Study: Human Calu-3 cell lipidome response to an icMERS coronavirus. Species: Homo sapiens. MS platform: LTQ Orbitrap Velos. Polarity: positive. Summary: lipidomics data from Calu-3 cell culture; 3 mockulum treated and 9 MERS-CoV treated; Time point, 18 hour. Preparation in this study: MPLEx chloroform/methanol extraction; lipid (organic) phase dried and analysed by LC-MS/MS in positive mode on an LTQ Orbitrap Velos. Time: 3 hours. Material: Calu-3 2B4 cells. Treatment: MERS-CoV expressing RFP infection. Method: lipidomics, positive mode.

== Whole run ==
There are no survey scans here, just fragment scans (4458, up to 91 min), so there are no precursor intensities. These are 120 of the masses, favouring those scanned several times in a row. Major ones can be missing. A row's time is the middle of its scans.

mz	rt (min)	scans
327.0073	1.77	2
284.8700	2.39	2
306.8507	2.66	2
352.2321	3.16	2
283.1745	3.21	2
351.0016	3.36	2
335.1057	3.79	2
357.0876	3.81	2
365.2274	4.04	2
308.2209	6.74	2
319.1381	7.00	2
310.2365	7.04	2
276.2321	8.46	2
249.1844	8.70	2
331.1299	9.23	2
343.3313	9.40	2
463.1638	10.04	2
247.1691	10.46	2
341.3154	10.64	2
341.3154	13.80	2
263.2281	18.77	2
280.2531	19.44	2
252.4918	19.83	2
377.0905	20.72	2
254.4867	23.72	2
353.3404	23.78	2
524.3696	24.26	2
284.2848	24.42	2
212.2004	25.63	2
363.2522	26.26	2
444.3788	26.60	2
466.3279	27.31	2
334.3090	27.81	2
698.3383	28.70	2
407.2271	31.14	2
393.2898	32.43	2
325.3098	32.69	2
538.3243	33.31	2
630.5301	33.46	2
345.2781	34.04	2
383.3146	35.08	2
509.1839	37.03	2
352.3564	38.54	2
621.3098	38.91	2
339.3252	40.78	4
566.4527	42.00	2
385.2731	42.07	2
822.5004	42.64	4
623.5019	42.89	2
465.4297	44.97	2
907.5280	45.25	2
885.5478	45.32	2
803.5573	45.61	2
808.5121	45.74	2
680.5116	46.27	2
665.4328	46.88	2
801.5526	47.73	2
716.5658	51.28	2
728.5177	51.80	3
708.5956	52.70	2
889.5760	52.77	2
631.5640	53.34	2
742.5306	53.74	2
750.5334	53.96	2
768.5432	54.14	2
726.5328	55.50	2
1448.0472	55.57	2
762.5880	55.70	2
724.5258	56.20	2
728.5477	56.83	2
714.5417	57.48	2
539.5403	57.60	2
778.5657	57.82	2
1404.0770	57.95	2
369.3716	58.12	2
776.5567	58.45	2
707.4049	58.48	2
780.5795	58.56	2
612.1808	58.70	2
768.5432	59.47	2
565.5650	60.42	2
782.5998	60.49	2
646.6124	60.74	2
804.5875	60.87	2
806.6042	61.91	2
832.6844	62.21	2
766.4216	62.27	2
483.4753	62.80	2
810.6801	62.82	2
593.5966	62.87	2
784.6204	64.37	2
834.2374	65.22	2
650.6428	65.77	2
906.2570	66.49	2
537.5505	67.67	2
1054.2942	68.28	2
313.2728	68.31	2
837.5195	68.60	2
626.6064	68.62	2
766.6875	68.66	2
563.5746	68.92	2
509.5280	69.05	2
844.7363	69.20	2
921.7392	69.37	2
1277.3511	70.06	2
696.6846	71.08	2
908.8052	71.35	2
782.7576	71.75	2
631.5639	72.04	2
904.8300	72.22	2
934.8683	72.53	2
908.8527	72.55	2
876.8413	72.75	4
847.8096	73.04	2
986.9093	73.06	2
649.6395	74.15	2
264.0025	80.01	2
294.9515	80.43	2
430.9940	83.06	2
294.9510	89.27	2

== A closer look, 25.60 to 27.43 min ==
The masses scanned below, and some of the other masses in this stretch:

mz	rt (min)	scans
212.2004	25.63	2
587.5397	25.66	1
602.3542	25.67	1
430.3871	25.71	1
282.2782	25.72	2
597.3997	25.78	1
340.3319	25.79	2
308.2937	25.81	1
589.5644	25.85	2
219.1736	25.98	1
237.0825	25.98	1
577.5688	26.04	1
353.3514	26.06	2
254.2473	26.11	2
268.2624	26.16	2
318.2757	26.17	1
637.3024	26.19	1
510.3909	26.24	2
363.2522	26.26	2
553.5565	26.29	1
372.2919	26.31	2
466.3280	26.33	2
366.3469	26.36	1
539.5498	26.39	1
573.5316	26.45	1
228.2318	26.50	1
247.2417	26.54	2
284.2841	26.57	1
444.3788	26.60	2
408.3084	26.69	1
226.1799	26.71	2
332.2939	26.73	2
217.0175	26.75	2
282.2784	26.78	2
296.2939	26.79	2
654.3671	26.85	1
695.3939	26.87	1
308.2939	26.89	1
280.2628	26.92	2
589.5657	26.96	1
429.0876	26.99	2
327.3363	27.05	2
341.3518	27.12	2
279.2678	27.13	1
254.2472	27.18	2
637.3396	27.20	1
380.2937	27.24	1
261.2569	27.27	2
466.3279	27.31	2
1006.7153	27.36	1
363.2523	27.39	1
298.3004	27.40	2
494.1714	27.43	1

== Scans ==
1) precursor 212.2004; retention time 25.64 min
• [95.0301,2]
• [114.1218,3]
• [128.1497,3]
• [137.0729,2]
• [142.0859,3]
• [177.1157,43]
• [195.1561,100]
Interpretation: Ion formula probably C13H26NO+. Much of the strong signal is not assigned to this ion.

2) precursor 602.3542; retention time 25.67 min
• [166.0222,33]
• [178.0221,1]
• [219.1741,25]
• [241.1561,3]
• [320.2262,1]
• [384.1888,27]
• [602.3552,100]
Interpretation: Assigned product ions: 384.1888 C19H27N3NaO4+, 241.1561 C15H22NaO+, 219.1741 C15H23O+, 166.0222 C4H5N3NaO3+. Likely Cn1c(=O)n(Cc2cc(C(C)(C)C)c(O)c(C(C)(C)C)c2)c(=O)n(Cc2cc(C(C)(C)C)c(O)c(C(C)(C)C)c2)c1=O (C34H49N3O5, [M+Na]+). Class: Benzene and substituted derivatives.
Structure candidates for C34H49N3O5 [M+Na]+, most likely first:
  Cn1c(=O)n(Cc2cc(C(C)(C)C)c(O)c(C(C)(C)C)c2)c(=O)n(Cc2cc(C(C)(C)C)c(O)c(C(C)(C)C)c2)c1=O 77%
  not listed 23%

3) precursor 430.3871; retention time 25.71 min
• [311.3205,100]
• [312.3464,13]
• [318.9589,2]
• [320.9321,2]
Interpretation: Ion formula probably C25H52NO4+. A better scan would help confirm this.

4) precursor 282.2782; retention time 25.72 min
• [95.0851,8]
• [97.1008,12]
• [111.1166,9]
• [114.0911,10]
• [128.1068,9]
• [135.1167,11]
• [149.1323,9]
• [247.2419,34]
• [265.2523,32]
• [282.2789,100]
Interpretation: Assigned product ions: 265.2523 C18H33O+, 247.2419 C18H31+. A weak lead: FA 18:1 amide, C18H35NO, [M+H]+.

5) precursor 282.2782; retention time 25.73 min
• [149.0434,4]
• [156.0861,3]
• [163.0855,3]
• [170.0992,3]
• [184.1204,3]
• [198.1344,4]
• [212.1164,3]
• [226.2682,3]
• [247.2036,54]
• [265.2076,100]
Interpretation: Composition C18H36NO+; not identified further. A better scan would help confirm this. Much of the strong signal is not assigned to this ion.

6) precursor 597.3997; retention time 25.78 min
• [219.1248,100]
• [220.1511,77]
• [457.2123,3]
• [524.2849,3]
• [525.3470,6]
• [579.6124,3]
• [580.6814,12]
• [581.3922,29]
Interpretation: Ion formula probably C34H53N4O5+. Another ion of the same compound would help confirm this.

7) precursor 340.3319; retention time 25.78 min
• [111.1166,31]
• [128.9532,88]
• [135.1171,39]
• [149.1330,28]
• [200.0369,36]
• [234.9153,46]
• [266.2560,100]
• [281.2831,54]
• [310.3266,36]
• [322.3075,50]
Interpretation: Small ions: 135.1171 C10H15+, 111.1166 C8H15+.

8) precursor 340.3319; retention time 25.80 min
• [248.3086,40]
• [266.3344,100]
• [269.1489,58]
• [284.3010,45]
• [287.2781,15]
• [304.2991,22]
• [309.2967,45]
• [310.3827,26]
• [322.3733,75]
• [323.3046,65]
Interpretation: Unknown.

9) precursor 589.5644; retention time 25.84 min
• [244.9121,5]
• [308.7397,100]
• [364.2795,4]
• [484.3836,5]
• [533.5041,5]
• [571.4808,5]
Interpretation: Likely inorganic or metal-containing ion.

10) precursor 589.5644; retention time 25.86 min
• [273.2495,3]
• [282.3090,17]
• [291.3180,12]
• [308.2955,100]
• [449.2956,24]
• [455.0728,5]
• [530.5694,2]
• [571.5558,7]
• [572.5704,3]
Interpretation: Peaks explained: 571.5558 C38H71N2O+, 308.2955 C20H38NO+. [M+H]+ of C38H72N2O2; probably Ethylene dioleamide, CCCCCCCCC=CCCCCCCCC(=O)NCCNC(=O)CCCCCCCC=CCCCCCCCC or a near isomer.
Structure candidates for C38H72N2O2 [M+H]+, most likely first:
  Ethylene dioleamide, CCCCCCCCC=CCCCCCCCC(=O)NCCNC(=O)CCCCCCCC=CCCCCCCCC 31%
  not listed 69%

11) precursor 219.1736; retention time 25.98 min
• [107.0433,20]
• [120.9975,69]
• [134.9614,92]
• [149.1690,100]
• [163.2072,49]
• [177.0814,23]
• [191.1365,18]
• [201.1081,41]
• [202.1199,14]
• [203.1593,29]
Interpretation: Ion formula probably C15H23O+. A better scan would help confirm this.

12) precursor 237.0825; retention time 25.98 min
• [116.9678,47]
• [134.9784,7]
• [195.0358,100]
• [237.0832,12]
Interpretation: Likely inorganic or metal-containing ion.

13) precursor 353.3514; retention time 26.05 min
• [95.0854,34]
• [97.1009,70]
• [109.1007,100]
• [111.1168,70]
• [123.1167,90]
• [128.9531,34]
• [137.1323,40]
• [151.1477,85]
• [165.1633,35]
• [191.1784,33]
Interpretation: Ion formula probably C22H45N2O+. A better scan would help confirm this.

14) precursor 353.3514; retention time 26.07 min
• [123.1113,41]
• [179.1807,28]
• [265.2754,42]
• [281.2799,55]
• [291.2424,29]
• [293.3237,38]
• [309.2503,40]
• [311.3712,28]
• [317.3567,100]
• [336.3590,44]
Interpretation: Ion formula probably C22H45N2O+. A better scan would help confirm this.

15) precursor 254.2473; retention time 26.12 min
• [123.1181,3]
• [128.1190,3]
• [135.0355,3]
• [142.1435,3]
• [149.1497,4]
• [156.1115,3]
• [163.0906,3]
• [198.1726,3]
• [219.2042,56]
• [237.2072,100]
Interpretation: Ion formula probably C16H32NO+.

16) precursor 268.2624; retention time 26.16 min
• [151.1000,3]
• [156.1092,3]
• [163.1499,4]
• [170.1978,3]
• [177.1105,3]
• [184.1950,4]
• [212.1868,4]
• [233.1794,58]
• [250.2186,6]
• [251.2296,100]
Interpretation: Composition C17H34NO+; not identified further. A better scan would help confirm this. Much of the strong signal is not assigned to this ion.

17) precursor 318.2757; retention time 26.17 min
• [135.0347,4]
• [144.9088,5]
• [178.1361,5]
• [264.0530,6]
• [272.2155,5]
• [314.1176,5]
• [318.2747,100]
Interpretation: Composition C19H37NNaO+; not identified further. Another ion of the same compound would help confirm this.

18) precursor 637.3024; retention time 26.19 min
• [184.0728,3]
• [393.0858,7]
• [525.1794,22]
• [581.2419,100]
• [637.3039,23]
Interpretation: Formula candidates: C33H49O10S+, score 0.45. Neutral losses: C4H8 to 581.2419.

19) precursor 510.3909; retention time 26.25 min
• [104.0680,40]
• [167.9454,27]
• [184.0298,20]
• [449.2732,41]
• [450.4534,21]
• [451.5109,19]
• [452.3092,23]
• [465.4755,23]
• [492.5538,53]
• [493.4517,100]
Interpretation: Ion formula probably C26H57NO6P+.

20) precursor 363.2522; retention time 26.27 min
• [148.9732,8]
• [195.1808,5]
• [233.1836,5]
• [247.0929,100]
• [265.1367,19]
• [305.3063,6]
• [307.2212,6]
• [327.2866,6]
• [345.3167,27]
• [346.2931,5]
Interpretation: Ion formula probably C22H35O4+. A better scan would help confirm this.

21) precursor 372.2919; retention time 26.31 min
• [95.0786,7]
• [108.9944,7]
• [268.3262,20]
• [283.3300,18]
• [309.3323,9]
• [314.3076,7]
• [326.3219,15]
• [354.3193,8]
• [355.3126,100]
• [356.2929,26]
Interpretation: Composition C21H42NO2S+; not identified further. A better scan would help confirm this.

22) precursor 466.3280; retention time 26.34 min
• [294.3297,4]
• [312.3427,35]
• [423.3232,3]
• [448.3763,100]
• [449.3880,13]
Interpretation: Composition C23H49NO6P+; not identified further. A better scan would help confirm this. Much of the strong signal is not assigned to this ion.

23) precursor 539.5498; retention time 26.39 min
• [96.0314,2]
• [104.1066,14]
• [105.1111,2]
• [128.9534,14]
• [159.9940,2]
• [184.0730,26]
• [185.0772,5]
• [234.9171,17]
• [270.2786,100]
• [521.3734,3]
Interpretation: Fragment formulas: 270.2786 C17H36NO+, 104.1066 C5H14NO+. Ion formula probably C34H71N2O2+.

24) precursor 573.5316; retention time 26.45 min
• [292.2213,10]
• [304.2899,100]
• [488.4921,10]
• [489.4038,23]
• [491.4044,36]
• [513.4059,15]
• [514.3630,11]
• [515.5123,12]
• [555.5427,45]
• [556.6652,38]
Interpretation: Ion formula probably C35H70N2NaO2+. Another ion of the same compound would help confirm this.

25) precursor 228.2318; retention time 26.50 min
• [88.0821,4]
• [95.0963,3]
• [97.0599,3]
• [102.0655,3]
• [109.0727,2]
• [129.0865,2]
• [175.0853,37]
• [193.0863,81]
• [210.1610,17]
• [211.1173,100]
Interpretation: Ion formula probably C14H30NO+.

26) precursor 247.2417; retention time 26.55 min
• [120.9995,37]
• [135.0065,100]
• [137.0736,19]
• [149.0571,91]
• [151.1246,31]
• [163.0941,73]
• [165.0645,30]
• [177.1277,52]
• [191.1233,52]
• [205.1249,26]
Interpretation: Composition C18H31+; not identified further. A better scan would help confirm this. Much of the strong signal is not assigned to this ion.

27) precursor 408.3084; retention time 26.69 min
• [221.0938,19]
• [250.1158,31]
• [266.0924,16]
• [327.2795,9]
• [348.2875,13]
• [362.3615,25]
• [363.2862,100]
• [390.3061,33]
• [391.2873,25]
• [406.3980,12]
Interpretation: Neutral losses: CH3NO to 363.2862, C2H4O2 to 348.2875.

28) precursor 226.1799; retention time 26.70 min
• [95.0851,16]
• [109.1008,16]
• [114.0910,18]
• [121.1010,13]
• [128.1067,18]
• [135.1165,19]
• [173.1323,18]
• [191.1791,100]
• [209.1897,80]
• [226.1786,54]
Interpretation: Composition C13H24NO2+; not identified further. A better scan would help confirm this.

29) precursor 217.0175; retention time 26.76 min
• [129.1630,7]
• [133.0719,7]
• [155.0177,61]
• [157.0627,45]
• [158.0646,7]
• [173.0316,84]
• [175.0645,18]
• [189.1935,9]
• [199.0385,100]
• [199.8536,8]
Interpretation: Unassigned.

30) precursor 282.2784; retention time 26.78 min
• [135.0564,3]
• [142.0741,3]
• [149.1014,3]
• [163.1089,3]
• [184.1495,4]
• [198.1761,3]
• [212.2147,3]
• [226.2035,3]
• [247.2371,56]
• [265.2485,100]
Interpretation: Ion formula probably C18H36NO+.

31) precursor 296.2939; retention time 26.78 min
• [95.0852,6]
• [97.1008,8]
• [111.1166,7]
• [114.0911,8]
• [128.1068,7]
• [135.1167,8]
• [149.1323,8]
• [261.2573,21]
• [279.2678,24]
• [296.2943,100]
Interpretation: C19H38NO+; most likely C19H37NO as [M+H]+. No structure assigned. Class: Fatty Acyls.

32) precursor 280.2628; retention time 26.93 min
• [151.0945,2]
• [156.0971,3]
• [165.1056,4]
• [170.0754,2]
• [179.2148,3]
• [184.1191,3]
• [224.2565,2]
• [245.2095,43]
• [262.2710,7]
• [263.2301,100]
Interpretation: Ion formula probably C18H34NO+. Much of the strong signal is not assigned to this ion.

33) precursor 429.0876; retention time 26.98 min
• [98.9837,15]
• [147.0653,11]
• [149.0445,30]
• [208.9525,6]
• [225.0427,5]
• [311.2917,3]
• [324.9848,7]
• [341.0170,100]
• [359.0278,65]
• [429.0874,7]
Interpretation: Likely siloxane background ion.

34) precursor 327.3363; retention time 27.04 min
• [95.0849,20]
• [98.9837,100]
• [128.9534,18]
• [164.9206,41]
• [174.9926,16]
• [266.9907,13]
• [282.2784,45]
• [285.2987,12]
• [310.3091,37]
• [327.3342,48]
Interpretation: Neutral losses: NH3 to 310.3091, C2H7N to 282.2784. Small ions: 95.0849 C7H11+.

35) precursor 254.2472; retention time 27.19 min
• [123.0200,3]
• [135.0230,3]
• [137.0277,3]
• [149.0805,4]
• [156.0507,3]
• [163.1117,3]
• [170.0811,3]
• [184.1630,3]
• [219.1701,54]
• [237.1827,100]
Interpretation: Composition C16H32NO+; not identified further. A better scan would help confirm this. Much of the strong signal is not assigned to this ion.

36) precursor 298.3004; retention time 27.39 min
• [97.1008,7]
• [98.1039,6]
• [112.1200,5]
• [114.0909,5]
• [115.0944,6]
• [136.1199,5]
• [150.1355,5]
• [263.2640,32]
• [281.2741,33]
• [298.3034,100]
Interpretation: Neutral losses: NH3 to 281.2741, H2O + NH3 to 263.2640. Small ions: 97.1008 C7H13+.

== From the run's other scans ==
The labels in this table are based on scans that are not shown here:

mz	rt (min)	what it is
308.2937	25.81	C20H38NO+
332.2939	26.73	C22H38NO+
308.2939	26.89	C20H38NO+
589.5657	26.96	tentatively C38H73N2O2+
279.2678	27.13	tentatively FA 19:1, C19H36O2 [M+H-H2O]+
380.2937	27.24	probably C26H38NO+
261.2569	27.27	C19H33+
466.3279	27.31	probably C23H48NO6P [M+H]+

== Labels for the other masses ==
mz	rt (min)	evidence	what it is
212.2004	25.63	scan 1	tentatively C13H26NO+ (the spectrum may be mixed)
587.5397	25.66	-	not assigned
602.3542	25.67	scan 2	likely Cn1c(=O)n(Cc2cc(C(C)(C)C)c(O)c(C(C)(C)C)c2)c(=O)n(Cc2cc(C(C)(C)C)c(O)c(C(C)(C)C)c2)c1=O, C34H49N3O5 [M+Na]+, usually a lab contaminant
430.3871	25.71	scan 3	tentatively C25H52NO4+
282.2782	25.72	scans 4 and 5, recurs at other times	tentatively FA 18:1 amide, C18H35NO [M+H]+, usually a lab contaminant (perhaps background, or a peak's tail)
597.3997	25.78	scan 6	tentatively C34H53N4O5+
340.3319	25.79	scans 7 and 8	not assigned
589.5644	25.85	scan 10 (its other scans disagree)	likely Ethylene dioleamide or an isomer, C38H72N2O2 [M+H]+, usually a lab contaminant
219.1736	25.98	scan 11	tentatively C15H23O+
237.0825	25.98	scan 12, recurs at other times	probably an inorganic or metal-containing ion (perhaps background, or a peak's tail)
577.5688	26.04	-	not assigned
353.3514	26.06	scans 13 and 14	tentatively C22H45N2O+
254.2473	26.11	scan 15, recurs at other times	tentatively C16H32NO+ (perhaps background, or a peak's tail)
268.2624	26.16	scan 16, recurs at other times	probably C17H34NO+ (the spectrum may be mixed) (perhaps background, or a peak's tail)
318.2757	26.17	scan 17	probably C19H37NNaO+
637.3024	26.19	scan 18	not assigned
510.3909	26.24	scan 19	tentatively C26H57NO6P+
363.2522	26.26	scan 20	tentatively C22H35O4+
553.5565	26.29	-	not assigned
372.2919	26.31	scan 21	probably C21H42NO2S+
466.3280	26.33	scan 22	probably C23H49NO6P+ (the spectrum may be mixed)
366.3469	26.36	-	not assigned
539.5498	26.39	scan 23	tentatively C34H71N2O2+
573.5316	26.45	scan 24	tentatively C35H70N2NaO2+
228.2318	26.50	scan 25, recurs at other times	tentatively C14H30NO+ (perhaps background, or a peak's tail)
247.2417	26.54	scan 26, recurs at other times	probably C18H31+ (the spectrum may be mixed) (perhaps background, or a peak's tail)
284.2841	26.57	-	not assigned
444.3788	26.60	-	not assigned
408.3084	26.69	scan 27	not assigned
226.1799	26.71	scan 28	probably C13H24NO2+
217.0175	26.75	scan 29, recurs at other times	not assigned (perhaps background, or a peak's tail)
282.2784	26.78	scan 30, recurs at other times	tentatively C18H36NO+ (perhaps background, or a peak's tail)
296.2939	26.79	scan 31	probably C19H37NO [M+H]+
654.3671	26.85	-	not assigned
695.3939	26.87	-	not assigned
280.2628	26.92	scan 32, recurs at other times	tentatively C18H34NO+ (the spectrum may be mixed) (perhaps background, or a peak's tail)
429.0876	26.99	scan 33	probably a siloxane background ion
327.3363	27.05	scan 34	not assigned
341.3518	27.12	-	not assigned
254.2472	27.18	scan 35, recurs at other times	probably C16H32NO+ (the spectrum may be mixed) (perhaps background, or a peak's tail)
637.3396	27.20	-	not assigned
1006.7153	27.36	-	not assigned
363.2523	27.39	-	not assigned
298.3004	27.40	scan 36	not assigned
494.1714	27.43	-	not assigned